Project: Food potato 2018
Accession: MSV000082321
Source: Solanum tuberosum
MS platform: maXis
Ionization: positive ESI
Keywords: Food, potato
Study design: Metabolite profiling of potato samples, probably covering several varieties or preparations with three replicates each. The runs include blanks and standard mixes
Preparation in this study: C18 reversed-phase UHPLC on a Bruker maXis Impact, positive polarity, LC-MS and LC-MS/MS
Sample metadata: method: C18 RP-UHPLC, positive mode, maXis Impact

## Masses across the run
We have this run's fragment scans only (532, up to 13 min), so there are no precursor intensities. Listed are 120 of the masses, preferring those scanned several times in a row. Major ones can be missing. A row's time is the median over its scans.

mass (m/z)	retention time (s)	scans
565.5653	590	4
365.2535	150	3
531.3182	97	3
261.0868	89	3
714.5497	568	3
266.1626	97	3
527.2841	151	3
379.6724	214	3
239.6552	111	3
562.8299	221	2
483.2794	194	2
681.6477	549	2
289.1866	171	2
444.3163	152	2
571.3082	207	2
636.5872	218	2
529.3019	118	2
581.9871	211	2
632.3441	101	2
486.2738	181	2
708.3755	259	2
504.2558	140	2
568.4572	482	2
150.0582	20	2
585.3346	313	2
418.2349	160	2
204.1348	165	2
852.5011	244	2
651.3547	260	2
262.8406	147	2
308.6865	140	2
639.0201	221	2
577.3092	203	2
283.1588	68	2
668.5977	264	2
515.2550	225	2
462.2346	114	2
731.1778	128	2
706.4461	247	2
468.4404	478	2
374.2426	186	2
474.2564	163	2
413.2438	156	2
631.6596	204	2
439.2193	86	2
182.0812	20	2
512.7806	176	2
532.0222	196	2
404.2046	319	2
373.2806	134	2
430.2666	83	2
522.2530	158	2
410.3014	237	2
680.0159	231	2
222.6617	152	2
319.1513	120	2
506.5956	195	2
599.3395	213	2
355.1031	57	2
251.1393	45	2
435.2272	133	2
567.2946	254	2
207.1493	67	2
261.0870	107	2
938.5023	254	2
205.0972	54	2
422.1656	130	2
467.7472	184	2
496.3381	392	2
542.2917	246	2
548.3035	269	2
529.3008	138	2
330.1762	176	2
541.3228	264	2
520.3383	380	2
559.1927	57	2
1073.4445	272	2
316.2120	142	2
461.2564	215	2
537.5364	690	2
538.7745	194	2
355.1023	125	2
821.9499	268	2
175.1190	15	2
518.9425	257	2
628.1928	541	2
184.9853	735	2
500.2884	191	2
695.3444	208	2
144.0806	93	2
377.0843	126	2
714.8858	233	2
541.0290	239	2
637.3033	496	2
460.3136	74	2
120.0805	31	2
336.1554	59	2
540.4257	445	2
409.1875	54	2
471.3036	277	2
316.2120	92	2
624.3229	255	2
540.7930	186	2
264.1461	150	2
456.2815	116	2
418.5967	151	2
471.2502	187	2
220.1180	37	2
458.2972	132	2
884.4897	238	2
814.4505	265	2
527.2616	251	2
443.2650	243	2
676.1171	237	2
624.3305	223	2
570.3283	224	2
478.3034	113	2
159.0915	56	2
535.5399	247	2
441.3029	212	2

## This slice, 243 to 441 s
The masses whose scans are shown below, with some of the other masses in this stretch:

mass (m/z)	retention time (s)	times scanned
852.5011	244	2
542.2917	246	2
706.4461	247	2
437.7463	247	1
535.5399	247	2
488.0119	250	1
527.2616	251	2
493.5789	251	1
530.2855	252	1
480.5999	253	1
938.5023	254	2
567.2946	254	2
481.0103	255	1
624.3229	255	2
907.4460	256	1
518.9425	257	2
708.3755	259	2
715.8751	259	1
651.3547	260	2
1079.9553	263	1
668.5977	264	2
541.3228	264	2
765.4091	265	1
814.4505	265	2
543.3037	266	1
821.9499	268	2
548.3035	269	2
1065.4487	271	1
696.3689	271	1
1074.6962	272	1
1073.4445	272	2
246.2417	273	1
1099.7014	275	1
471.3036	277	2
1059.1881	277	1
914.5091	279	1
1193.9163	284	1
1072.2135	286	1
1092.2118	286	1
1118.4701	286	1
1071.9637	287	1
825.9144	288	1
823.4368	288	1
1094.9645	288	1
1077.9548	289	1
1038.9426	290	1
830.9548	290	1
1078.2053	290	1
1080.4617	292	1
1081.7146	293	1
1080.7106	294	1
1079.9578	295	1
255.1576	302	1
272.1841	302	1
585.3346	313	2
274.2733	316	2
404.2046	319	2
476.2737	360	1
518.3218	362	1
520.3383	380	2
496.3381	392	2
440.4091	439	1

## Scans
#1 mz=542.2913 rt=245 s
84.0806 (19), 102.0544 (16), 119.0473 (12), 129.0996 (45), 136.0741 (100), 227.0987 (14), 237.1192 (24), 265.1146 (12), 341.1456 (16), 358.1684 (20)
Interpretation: Fragments with one fitting formula: 102.0544 C4H8NO2+, 84.0806 C5H10N+. Commonly read as 84.0806 (lysine or pipecolate immonium), though other structures fit.

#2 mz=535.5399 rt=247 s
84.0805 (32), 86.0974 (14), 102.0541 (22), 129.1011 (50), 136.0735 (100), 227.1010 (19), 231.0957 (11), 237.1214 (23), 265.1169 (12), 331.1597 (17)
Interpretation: Fragments with one fitting formula: 102.0541 C4H8NO2+, 86.0974 C5H12N+, 84.0805 C5H10N+. Commonly read as 84.0805 (lysine or pipecolate immonium), though other structures fit.

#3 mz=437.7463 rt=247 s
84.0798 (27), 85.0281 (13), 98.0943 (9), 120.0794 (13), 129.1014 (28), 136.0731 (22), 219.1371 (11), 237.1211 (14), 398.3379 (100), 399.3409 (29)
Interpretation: Fragments with one fitting formula: 85.0281 C4H5O2+, 84.0798 C5H10N+. Commonly read as 84.0798 (lysine or pipecolate immonium), though other structures fit.

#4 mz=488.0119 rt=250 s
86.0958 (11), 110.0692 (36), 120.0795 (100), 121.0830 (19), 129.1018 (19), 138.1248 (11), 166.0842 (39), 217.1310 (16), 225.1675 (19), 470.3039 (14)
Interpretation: Fragments with one fitting formula: 86.0958 C5H12N+.

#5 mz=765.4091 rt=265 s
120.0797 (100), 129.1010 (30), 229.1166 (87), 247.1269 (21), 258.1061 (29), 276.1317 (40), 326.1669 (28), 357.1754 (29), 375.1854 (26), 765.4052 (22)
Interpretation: Unknown.

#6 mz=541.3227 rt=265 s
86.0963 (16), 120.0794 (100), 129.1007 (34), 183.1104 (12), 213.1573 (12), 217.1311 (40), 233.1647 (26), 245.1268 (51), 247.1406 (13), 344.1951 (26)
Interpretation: Fragments with one fitting formula: 86.0963 C5H12N+. Commonly read as 86.0963 (leucine or isoleucine immonium), though other structures fit.

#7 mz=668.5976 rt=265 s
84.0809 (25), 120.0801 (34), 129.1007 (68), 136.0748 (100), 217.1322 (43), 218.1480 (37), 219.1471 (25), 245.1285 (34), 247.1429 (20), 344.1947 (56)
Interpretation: Fragments with one fitting formula: 84.0809 C5H10N+. Commonly read as 84.0809 (lysine or pipecolate immonium), though other structures fit.

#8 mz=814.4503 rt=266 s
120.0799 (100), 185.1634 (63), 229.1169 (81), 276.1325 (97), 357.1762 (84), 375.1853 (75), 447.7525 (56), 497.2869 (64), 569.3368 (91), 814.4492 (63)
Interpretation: Unassigned.

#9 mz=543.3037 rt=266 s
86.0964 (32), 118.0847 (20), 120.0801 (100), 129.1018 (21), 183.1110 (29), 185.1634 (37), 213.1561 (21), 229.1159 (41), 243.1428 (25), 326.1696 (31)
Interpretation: Fragments with one fitting formula: 86.0964 C5H12N+. Commonly read as 86.0964 (leucine or isoleucine immonium), though other structures fit.

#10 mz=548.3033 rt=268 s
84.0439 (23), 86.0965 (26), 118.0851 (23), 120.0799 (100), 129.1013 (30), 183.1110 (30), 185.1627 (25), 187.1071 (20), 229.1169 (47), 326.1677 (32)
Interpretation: Fragments with one fitting formula: 118.0851 C5H12NO2+, 86.0965 C5H12N+, 84.0439 C4H6NO+. Commonly read as 86.0965 (leucine or isoleucine immonium), 84.0439 (glutamate or glutamine fragment), though other structures fit.

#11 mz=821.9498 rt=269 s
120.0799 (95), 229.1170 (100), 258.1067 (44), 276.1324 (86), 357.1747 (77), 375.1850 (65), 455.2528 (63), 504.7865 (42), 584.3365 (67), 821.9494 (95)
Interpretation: Unknown.

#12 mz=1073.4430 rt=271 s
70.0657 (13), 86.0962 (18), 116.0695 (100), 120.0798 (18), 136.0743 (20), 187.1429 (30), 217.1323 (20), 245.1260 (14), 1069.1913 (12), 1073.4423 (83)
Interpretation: Fragments with one fitting formula: 116.0695 C5H10NO2+, 86.0962 C5H12N+, 70.0657 C4H8N+. Commonly read as 86.0962 (leucine or isoleucine immonium), though other structures fit.

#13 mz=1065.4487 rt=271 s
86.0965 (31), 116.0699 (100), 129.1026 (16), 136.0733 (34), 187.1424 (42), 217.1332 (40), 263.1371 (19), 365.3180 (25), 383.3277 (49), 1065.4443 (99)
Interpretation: Fragments with one fitting formula: 116.0699 C5H10NO2+, 86.0965 C5H12N+. Commonly read as 86.0965 (leucine or isoleucine immonium), though other structures fit.

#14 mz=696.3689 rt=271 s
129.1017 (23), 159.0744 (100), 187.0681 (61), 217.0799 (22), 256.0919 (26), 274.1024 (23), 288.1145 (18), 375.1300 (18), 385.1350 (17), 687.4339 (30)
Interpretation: No annotation.

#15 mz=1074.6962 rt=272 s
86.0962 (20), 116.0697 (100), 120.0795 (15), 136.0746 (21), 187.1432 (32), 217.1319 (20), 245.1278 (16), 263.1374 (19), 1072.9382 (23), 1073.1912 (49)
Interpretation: Fragments with one fitting formula: 116.0697 C5H10NO2+, 86.0962 C5H12N+. Commonly read as 86.0962 (leucine or isoleucine immonium), though other structures fit.

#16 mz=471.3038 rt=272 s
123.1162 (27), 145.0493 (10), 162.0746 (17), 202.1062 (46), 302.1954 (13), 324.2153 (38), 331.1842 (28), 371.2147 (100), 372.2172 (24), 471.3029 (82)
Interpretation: Tentative composition C24H43N2O7+.
Fragment ions: 471.3029 = C24H43N2O7+ (precursor); 371.2147 = C18H31N2O6+; 331.1842 = C15H27N2O6+; 324.2153 = C18H30NO4+; 302.1954 = C15H28NO5+; 202.1062 = C9H16NO4+; 145.0493 = C6H9O4+; 123.1162 = C9H15+

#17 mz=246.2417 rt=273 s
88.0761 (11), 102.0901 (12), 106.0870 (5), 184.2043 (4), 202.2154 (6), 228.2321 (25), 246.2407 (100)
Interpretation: Tentative composition C14H32NO2+. A better scan would help confirm this.
Fragment ions: 246.2407 = C14H32NO2+ (precursor); 228.2321 = C14H30NO+ loss of H2O; 202.2154 = C12H28NO+ loss of C2H4O

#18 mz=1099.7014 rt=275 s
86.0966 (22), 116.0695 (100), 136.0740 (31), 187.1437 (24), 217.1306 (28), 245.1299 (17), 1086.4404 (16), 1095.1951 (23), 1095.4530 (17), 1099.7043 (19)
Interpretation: Fragments with one fitting formula: 116.0695 C5H10NO2+, 86.0966 C5H12N+. Commonly read as 86.0966 (leucine or isoleucine immonium), though other structures fit.

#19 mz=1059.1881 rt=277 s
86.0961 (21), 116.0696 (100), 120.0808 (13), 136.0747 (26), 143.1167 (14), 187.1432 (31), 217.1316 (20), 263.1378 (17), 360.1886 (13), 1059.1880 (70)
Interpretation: Fragments with one fitting formula: 116.0696 C5H10NO2+, 86.0961 C5H12N+. Commonly read as 86.0961 (leucine or isoleucine immonium), though other structures fit.

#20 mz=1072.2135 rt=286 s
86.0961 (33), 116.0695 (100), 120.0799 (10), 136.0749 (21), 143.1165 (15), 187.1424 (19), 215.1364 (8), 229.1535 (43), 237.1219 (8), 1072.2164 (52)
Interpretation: Fragments with one fitting formula: 116.0695 C5H10NO2+, 86.0961 C5H12N+. Commonly read as 86.0961 (leucine or isoleucine immonium), though other structures fit.

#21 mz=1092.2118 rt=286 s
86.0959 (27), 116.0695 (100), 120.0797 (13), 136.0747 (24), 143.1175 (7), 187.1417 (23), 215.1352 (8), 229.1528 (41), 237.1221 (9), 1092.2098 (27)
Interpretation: Fragments with one fitting formula: 116.0695 C5H10NO2+, 86.0959 C5H12N+. Commonly read as 86.0959 (leucine or isoleucine immonium), though other structures fit.

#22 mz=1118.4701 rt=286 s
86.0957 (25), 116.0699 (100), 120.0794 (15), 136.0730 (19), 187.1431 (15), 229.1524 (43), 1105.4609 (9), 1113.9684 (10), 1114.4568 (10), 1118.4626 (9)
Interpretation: Fragments with one fitting formula: 116.0699 C5H10NO2+, 86.0957 C5H12N+. Commonly read as 86.0957 (leucine or isoleucine immonium), though other structures fit.

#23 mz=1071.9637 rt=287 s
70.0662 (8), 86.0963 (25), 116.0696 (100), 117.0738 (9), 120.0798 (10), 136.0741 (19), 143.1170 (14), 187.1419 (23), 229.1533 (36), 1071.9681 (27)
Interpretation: Fragments with one fitting formula: 116.0696 C5H10NO2+, 86.0963 C5H12N+, 70.0662 C4H8N+. Commonly read as 86.0963 (leucine or isoleucine immonium), though other structures fit.

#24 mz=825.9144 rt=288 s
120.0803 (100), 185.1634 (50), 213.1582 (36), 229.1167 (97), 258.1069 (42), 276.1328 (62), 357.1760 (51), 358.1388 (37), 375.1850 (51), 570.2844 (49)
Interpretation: No confident match or formula.

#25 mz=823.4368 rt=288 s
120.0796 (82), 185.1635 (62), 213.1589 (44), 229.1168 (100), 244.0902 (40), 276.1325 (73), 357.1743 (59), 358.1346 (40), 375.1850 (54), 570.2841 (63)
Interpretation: Not annotated.

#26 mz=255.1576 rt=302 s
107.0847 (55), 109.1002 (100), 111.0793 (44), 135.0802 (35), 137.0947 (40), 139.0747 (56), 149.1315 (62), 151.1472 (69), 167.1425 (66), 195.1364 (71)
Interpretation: Composition C14H23O4+; not identified further.
Fragment ions: 195.1364 = C12H19O2+ loss of C2H4O2; 167.1425 = C11H19O+ loss of C3H4O3; 151.1472 = C11H19+; 149.1315 = C11H17+; 139.0747 = C8H11O2+; 137.0947 = C9H13O+; 135.0802 = C9H11O+; 111.0793 = C7H11O+; 109.1002 = C8H13+; 107.0847 = C8H11+

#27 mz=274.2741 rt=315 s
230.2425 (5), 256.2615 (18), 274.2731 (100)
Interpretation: Tentatively Lauryldiethanolamine, CCCCCCCCCCCCN(CCO)CCO or a related isomer (C16H35NO2, [M+H]+).
Fragment ions: 274.2731 = C16H36NO2+ (precursor); 256.2615 = C16H34NO+ loss of H2O

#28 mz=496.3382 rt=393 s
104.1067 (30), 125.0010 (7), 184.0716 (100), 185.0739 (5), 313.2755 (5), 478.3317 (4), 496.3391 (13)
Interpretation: LPC 16:0, C24H50NO7P, [M+H]+; lysophosphatidylcholine by its class-specific fragments.
Fragment ions: 496.3391 = C24H51NO7P+ (precursor); 478.3317 = C24H49NO6P+ loss of H2O; 104.1067 = C5H14NO+

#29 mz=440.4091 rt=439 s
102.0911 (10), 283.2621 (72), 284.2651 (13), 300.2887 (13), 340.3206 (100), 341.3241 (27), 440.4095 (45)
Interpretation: C27H54NO3+; most likely C27H53NO3 as [M+H]+. No structure assigned.
Fragment ions: 440.4095 = C27H54NO3+ (precursor); 340.3206 = C21H42NO2+; 300.2887 = C18H38NO2+; 283.2621 = C18H35O2+; 102.0911 = C5H12NO+
Chance of each structure for C27H53NO3 [M+H]+: CCCCCCCCCCCCCCCC(=O)OCCN1C(C)(C)CC(O)CC1(C)C (in silico) 0.20; something else 0.80

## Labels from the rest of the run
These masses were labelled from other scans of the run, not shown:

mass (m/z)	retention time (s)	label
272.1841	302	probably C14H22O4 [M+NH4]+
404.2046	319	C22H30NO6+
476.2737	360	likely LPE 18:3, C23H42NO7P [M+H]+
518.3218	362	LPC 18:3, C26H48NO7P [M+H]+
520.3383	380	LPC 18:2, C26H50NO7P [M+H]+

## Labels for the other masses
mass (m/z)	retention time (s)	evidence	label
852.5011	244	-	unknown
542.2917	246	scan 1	unknown
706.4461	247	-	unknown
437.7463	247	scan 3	unknown
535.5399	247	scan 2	unknown
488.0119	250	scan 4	unknown
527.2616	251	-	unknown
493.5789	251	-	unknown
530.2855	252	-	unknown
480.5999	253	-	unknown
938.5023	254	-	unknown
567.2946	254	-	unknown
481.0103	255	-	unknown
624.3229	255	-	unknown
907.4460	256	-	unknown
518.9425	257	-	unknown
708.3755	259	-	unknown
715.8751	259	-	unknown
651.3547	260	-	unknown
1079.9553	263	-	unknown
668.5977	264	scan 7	unknown
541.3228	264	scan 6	unknown
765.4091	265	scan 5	unknown
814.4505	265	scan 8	unknown
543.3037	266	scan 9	unknown
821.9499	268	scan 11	unknown
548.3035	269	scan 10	unknown
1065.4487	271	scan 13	unknown
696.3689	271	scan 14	unknown
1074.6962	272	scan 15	unknown
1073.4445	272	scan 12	unknown
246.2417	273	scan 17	tentatively C14H32NO2+
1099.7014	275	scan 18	unknown
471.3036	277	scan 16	tentatively C24H43N2O7+
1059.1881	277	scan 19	unknown
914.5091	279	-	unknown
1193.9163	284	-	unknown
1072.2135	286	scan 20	unknown
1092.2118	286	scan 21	unknown
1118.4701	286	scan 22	unknown
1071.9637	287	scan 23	unknown
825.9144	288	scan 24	unknown
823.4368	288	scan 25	unknown
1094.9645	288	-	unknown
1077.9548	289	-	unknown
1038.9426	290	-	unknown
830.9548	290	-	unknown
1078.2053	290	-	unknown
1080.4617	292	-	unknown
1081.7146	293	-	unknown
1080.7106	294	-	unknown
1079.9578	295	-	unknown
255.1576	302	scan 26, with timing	probably [M+H]+ of the molecule that gives 272.1841 (C14H22O4)
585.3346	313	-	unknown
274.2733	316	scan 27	tentatively Lauryldiethanolamine or an isomer, C16H35NO2 [M+H]+, usually a lab contaminant
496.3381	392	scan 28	LPC 16:0, C24H50NO7P [M+H]+
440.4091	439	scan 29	probably C27H53NO3 [M+H]+

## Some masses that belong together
- At 302 s, 2 masses probably come from one molecule, C14H22O4: 272.1841 [M+NH4]+ and 255.1576 [M+H]+.